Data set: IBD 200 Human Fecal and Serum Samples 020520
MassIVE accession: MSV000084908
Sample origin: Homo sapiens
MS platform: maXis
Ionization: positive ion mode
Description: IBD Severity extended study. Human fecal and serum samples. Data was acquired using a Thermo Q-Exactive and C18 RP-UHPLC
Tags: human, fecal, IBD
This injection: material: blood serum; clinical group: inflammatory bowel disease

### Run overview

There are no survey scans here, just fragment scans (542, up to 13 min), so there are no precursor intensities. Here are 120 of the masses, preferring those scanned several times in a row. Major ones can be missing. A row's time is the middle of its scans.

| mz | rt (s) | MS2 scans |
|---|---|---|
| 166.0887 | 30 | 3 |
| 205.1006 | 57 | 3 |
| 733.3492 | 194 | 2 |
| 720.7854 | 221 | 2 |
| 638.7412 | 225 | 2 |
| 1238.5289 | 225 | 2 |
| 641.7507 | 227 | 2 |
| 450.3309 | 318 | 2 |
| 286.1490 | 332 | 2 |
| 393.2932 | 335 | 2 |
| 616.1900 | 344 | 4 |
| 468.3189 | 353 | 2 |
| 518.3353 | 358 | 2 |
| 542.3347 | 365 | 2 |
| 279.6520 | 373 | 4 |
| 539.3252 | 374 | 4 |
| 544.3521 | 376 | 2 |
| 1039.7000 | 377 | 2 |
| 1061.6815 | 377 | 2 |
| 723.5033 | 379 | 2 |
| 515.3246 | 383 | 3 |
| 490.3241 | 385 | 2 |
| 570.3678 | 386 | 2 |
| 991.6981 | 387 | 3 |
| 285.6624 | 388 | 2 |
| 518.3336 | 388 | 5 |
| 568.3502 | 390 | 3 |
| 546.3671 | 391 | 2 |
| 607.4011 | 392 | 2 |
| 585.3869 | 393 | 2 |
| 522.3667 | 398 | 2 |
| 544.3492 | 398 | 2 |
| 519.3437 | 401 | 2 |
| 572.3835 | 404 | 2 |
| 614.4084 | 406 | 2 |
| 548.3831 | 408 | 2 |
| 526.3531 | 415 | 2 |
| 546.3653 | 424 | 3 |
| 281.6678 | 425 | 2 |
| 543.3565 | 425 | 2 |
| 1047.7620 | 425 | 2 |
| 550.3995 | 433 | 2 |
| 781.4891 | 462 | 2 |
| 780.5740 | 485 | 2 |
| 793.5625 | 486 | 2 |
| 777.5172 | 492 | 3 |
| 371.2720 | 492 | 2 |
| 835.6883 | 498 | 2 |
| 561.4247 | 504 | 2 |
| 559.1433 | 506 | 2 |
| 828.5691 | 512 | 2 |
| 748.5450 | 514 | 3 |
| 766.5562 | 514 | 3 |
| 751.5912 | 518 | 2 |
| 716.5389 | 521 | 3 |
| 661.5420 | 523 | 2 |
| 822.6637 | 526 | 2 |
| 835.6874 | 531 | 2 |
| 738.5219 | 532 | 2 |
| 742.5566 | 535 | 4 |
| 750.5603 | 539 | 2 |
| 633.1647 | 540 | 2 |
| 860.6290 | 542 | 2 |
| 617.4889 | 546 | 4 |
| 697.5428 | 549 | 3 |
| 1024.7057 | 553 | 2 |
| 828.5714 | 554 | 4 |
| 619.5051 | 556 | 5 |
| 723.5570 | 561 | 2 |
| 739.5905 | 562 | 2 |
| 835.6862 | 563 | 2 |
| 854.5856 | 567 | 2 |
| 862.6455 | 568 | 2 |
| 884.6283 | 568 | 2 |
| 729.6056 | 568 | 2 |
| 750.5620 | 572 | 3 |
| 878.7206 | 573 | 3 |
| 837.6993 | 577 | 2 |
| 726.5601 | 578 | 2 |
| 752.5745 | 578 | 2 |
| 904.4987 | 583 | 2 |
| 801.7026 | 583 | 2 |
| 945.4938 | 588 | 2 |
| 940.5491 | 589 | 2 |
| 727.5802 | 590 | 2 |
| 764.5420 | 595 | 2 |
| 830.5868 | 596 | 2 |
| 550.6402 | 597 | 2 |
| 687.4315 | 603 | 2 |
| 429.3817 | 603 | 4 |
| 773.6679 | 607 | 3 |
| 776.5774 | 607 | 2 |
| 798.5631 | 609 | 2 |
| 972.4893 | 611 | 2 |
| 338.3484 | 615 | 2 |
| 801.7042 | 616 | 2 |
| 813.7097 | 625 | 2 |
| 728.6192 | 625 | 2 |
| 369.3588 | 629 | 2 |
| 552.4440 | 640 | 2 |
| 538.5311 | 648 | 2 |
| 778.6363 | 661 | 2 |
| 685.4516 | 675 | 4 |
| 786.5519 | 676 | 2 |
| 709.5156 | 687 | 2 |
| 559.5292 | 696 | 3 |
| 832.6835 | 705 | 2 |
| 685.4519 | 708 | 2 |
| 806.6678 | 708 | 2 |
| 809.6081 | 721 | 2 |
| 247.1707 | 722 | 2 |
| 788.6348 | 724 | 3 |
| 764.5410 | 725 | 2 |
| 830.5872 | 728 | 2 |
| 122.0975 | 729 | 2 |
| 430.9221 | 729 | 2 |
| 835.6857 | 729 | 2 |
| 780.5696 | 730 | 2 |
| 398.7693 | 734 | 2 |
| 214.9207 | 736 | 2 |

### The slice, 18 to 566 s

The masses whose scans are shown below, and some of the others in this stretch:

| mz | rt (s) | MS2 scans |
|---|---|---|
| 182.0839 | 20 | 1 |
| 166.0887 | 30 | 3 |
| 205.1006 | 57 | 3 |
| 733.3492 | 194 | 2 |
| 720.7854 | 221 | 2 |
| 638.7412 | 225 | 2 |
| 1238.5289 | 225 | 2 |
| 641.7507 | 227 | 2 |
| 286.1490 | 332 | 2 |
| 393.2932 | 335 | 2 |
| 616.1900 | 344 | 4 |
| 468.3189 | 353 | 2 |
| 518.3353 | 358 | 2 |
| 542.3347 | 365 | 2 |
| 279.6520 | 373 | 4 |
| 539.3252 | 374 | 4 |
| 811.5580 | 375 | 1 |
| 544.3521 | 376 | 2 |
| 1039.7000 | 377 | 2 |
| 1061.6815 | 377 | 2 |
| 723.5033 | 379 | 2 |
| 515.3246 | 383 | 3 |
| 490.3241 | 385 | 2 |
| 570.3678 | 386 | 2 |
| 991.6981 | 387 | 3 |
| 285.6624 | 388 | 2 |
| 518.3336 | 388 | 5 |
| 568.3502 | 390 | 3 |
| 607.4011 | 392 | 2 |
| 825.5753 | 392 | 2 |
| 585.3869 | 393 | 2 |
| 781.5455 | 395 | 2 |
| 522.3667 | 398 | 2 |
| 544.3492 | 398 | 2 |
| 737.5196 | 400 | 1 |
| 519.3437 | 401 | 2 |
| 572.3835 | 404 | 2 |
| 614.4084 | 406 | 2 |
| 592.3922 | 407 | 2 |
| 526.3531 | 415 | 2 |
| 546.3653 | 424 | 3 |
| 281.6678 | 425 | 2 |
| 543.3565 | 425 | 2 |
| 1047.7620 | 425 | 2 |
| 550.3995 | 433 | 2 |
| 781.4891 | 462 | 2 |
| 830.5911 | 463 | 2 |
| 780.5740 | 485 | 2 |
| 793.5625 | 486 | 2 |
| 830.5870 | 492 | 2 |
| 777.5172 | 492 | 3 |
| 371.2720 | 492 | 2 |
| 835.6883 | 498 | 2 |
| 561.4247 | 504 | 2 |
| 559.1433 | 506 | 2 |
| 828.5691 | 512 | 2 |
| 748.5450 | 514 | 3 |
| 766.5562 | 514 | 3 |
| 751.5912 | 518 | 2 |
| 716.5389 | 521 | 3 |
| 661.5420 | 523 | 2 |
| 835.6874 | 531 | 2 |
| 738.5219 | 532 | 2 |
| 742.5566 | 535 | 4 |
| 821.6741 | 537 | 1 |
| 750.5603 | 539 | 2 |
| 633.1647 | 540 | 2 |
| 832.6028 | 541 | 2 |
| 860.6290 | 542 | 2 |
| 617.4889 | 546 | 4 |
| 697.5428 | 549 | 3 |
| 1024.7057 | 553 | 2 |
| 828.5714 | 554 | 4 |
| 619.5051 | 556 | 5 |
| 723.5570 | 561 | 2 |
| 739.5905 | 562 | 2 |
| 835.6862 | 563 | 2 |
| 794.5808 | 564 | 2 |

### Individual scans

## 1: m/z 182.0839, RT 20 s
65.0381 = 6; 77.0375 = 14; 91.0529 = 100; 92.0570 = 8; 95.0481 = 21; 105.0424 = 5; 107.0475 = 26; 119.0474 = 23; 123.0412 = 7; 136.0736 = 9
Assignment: Composition C9H12NO3+; not identified further. Likely class: Carboxylic acids and derivatives.
Peaks: m/z 119.0474 C8H7O+; m/z 107.0475 C7H7O+; m/z 95.0481 C6H7O+; m/z 91.0529 C7H7+; m/z 77.0375 C6H5+; m/z 65.0381 C5H5+

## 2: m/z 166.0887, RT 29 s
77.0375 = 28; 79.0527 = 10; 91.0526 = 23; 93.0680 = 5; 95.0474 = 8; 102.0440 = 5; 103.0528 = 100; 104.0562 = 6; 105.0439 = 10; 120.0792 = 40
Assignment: Likely Phenylalanine, NC(Cc1ccccc1)C(=O)O (C9H11NO2, [M+H]+).
Ranked candidates for C9H11NO2 [M+H]+: Phenylalanine, NC(Cc1ccccc1)C(=O)O, p=0.88; none of these, p=0.12
Peaks: m/z 120.0792 C8H10N+ phenylalanine immonium; m/z 103.0528 C8H7+; m/z 95.0474 C6H7O+; m/z 93.0680 C7H9+ (*Cc1ccccc1); m/z 91.0526 C7H7+ benzyl/tropylium; m/z 79.0527 C6H7+ (*c1ccccc1); m/z 77.0375 C6H5+ phenyl

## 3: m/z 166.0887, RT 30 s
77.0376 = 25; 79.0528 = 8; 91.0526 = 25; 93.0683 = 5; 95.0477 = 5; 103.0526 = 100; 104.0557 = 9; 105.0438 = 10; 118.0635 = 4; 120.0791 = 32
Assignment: Tentatively Phenylalanine, NC(Cc1ccccc1)C(=O)O (C9H11NO2, [M+H]+).
Ranked candidates for C9H11NO2 [M+H]+: Phenylalanine, NC(Cc1ccccc1)C(=O)O, p=0.68; none of these, p=0.32
Peaks: m/z 120.0791 C8H10N+; m/z 118.0635 C8H8N+; m/z 103.0526 C8H7+; m/z 95.0477 C6H7O+; m/z 93.0683 C7H9+; m/z 91.0526 C7H7+; m/z 79.0528 C6H7+; m/z 77.0376 C6H5+

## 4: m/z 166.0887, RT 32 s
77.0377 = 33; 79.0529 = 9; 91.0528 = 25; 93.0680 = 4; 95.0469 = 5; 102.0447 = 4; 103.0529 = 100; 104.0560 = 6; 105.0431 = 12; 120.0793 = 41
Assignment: Likely Phenylalanine, NC(Cc1ccccc1)C(=O)O (C9H11NO2, [M+H]+).
Ranked candidates for C9H11NO2 [M+H]+: Phenylalanine, NC(Cc1ccccc1)C(=O)O, p=0.86; none of these, p=0.14
Peaks: m/z 120.0793 C8H10N+ phenylalanine immonium; m/z 103.0529 C8H7+; m/z 93.0680 C7H9+ (*Cc1ccccc1); m/z 91.0528 C7H7+ benzyl/tropylium; m/z 79.0529 C6H7+ (*c1ccccc1); m/z 77.0377 C6H5+ phenyl

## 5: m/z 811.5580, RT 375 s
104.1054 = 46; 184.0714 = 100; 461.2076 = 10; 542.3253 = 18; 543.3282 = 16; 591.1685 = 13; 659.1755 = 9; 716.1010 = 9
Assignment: Ion C44H80N2O9P+, likely [M+NH4]+ of C44H76NO9P; structure open.
Peaks: m/z 542.3253 C28H49NO7P+; m/z 461.2076 C20H34N2O8P+; m/z 104.1054 C5H14NO+

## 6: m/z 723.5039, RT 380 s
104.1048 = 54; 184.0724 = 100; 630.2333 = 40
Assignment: A weak lead: LPC 32:7, C40H68NO7P, [M+NH4]+.

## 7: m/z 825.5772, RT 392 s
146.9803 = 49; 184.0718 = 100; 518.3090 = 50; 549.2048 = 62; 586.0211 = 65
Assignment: Ion C45H82N2O9P+, likely [M+NH4]+ of C45H78NO9P; structure open.

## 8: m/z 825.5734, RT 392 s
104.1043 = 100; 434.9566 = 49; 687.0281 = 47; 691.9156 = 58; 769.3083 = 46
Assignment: Ion formula probably C45H82N2O9P+. This scan alone may not settle the call.

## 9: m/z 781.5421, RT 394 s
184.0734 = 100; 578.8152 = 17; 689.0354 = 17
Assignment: Ion formula probably C43H78N2O8P+. This scan alone may not settle the call.

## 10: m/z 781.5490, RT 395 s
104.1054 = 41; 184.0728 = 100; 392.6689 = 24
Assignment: Probably SM 38:6;O4, C43H77N2O8P, as [M+H]+.
Peaks: m/z 104.1054 C5H14NO+

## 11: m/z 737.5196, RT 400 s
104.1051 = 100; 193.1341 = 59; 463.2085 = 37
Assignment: Ion C41H74N2O7P+, likely [M+H]+ of C41H73N2O7P; structure open. This scan alone may not settle the call.
Peaks: m/z 104.1051 C5H14NO+

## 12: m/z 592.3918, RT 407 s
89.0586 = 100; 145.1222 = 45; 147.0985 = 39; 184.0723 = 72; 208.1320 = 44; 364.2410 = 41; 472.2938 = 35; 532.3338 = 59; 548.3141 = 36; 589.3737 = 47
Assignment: A weak lead: PC 22:1, C30H59NO8P, [M]+. This scan alone may not settle the call.
Peaks: m/z 532.3338 C27H51NO7P+; m/z 208.1320 C12H18NO2+; m/z 145.1222 C8H17O2+

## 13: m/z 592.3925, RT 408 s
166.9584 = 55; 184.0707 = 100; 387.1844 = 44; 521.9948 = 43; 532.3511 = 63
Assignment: Probably PC 22:1, C30H59NO8P, as [M]+.

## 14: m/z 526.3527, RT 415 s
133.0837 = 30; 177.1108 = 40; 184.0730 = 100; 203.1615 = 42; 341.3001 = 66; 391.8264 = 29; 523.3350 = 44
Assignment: Ion C25H53NO8P+, likely [M+H]+ of C25H52NO8P; structure open. Likely class: Glycerophospholipids. This scan alone may not settle the call.
Peaks: m/z 177.1108 C8H17O4+

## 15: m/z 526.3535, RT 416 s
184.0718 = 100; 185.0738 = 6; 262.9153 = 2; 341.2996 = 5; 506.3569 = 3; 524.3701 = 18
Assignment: Ion C25H53NO8P+, likely [M+H]+ of C25H52NO8P; structure open. Likely class: Glycerophospholipids.

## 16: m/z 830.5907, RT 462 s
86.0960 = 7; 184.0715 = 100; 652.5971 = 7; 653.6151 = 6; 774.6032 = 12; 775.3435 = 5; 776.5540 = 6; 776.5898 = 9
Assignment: Ion formula probably C45H85NO10P+.
Peaks: m/z 776.5540 C45H79NO7P+; m/z 653.6151 C41H81O5+; m/z 86.0960 C5H12N+

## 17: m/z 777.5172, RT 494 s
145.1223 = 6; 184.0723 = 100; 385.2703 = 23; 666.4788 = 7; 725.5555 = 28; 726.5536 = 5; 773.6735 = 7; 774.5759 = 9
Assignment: Ion formula probably C43H74N2O8P+.
Peaks: m/z 145.1223 C8H17O2+

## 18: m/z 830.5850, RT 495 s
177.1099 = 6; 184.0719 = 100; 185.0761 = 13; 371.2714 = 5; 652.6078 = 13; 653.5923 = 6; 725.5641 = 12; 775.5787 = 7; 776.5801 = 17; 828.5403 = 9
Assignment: Ion formula probably C45H85NO10P+.
Peaks: m/z 776.5801 C42H83NO9P+; m/z 775.5787 C43H84O9P+

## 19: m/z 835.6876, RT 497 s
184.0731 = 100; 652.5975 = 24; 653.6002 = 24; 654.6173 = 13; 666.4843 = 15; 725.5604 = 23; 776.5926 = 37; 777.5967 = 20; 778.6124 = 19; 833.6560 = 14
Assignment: Composition C46H96N2O8P+; not identified further. Likely class: Glycerophospholipids.
Peaks: m/z 652.5975 C44H78NO2+

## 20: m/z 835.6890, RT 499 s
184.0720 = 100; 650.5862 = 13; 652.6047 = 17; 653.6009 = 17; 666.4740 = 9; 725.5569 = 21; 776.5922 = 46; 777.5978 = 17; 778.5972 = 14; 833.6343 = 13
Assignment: Composition C46H96N2O8P+; not identified further. Likely class: Glycerophospholipids.
Peaks: m/z 652.6047 C44H78NO2+; m/z 650.5862 C37H81NO5P+

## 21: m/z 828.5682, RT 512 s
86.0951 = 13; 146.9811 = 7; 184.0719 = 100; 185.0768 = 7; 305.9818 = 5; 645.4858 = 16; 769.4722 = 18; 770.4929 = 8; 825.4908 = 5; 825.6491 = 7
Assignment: Ion formula probably C45H83NO10P+.
Peaks: m/z 770.4929 C41H73NO10P+; m/z 86.0951 C5H12N+

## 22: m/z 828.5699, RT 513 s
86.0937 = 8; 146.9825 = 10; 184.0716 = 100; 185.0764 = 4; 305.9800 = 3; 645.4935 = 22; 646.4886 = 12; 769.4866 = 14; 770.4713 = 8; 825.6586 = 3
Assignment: Ion formula probably C45H83NO10P+.
Peaks: m/z 146.9825 C4H4O4P+

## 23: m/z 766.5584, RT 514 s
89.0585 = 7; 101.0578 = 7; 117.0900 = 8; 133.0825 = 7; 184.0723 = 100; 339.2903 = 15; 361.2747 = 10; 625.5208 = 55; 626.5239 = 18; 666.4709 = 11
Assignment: Ion formula probably C40H81NO10P+. This scan alone may not settle the call.
Peaks: m/z 666.4709 C34H69NO9P+; m/z 625.5208 C34H74O7P+; m/z 361.2747 C23H37O3+; m/z 339.2903 C21H39O3+; m/z 117.0900 C6H13O2+; m/z 101.0578 C5H9O2+

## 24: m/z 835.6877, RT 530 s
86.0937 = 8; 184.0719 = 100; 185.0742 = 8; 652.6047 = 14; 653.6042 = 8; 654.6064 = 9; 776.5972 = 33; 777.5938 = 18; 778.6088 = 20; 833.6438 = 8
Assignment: Ion C46H96N2O8P+, likely [M+NH4]+ of C46H92NO8P; structure open.
Peaks: m/z 652.6047 C44H78NO2+

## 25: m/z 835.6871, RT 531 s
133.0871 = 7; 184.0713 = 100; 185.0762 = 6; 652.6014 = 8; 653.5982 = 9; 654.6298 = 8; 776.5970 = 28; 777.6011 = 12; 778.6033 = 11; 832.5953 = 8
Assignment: Ion formula probably C46H96N2O8P+.
Peaks: m/z 652.6014 C44H78NO2+

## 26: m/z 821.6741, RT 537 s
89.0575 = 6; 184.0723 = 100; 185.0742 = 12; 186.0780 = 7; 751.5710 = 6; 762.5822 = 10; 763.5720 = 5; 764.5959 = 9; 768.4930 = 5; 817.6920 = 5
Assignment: Ion C45H94N2O8P+, likely [M+H]+ of C45H93N2O8P; structure open. Likely class: Glycerophospholipids.

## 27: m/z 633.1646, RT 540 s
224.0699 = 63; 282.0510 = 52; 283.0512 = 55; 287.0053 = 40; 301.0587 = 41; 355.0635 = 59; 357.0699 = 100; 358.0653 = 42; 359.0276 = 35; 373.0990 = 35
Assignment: Reads as siloxane background ion. This scan alone may not settle the call.

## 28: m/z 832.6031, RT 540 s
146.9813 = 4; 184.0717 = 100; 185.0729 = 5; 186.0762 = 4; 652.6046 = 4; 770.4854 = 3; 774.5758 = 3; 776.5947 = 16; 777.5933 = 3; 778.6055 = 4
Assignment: Ion formula probably C45H87NO10P+. This scan alone may not settle the call.
Peaks: m/z 652.6046 C44H78NO2+

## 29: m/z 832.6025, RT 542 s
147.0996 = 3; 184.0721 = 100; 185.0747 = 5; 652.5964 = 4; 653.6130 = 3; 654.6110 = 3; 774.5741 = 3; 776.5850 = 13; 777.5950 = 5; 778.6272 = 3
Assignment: Ion formula probably C45H87NO10P+. This scan alone may not settle the call.
Peaks: m/z 777.5950 C43H86O9P+; m/z 776.5850 C42H83NO9P+

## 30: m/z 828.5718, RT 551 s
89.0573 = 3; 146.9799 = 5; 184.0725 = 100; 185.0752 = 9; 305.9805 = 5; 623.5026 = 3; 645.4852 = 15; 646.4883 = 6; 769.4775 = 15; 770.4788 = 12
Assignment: Ion formula probably C45H83NO10P+.

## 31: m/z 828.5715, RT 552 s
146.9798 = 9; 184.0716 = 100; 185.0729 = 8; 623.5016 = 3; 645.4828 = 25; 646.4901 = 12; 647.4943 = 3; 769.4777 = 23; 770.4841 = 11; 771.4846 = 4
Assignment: Ion formula probably C45H83NO10P+.

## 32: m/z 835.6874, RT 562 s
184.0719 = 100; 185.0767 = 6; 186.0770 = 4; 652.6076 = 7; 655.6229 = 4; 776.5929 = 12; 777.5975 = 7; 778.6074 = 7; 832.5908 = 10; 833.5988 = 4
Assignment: Ion formula probably C46H96N2O8P+.

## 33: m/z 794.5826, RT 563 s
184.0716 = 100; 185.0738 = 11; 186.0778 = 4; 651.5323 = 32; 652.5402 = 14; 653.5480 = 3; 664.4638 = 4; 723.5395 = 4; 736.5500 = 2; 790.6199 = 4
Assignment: Ion formula probably C42H85NO10P+. Likely class: Glycerophospholipids.

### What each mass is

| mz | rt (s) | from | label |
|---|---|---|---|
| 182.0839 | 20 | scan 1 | C9H12NO3+ |
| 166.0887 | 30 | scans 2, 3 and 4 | likely Phenylalanine, C9H11NO2 [M+H]+ |
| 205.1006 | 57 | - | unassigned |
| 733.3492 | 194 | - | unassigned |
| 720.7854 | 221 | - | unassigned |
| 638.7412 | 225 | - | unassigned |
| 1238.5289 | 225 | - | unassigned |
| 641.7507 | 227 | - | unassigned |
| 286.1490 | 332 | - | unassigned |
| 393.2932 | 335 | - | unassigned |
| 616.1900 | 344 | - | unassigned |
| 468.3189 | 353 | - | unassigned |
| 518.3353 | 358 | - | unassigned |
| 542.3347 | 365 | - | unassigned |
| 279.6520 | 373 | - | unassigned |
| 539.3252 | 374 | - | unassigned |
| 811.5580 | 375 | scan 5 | probably C44H76NO9P [M+NH4]+ |
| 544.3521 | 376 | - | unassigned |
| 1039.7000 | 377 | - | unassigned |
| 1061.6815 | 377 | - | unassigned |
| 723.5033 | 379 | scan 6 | tentatively LPC 32:7, C40H68NO7P [M+NH4]+ |
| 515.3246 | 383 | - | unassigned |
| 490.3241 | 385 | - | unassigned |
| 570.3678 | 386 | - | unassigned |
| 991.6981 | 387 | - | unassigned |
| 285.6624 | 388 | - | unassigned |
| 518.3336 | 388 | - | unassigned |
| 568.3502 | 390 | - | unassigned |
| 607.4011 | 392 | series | likely a PEG-type polymer or detergent, in a series 44.026 Da apart in neutral mass |
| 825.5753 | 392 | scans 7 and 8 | probably C45H78NO9P [M+NH4]+ |
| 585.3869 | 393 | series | likely a PEG-type polymer or detergent, in a series 44.026 Da apart in neutral mass |
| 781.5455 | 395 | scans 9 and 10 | likely SM 38:6;O4, C43H77N2O8P [M+H]+ |
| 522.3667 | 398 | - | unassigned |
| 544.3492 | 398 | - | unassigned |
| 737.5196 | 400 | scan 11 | probably C41H73N2O7P [M+H]+ |
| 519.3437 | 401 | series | likely a PEG-type polymer or detergent, in a series 44.026 Da apart in neutral mass |
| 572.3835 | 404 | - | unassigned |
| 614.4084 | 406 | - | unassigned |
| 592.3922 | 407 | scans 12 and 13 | likely PC 22:1, C30H59NO8P [M]+ |
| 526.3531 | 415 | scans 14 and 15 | probably C25H52NO8P [M+H]+ |
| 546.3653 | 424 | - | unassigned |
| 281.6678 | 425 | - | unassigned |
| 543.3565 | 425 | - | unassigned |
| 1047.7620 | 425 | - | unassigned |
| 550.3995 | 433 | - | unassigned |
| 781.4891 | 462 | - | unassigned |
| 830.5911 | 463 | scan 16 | tentatively C45H85NO10P+ |
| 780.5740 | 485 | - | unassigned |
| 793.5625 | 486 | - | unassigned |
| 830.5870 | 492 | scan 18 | tentatively C45H85NO10P+ |
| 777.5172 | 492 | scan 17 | tentatively C43H74N2O8P+ |
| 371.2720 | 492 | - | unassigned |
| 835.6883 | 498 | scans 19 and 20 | C46H96N2O8P+ |
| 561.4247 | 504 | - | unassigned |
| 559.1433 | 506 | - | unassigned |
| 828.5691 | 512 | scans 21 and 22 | tentatively C45H83NO10P+ |
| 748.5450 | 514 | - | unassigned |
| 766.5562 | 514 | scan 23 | tentatively C40H81NO10P+ |
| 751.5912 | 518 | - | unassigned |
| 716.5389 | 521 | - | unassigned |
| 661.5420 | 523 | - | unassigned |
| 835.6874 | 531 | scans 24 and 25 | probably C46H92NO8P [M+NH4]+ |
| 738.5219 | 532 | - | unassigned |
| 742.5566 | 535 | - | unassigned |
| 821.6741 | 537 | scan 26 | probably C45H93N2O8P [M+H]+ |
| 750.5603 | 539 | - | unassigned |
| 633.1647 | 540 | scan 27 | probably a siloxane background ion |
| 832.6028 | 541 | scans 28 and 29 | tentatively C45H87NO10P+ |
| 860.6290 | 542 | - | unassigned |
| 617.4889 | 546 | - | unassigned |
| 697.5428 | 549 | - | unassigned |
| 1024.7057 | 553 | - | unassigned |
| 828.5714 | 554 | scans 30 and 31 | tentatively C45H83NO10P+ |
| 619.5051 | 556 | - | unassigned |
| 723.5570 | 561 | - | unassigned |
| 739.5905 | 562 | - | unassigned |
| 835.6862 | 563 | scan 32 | tentatively C46H96N2O8P+ |
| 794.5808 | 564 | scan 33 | tentatively C42H85NO10P+ |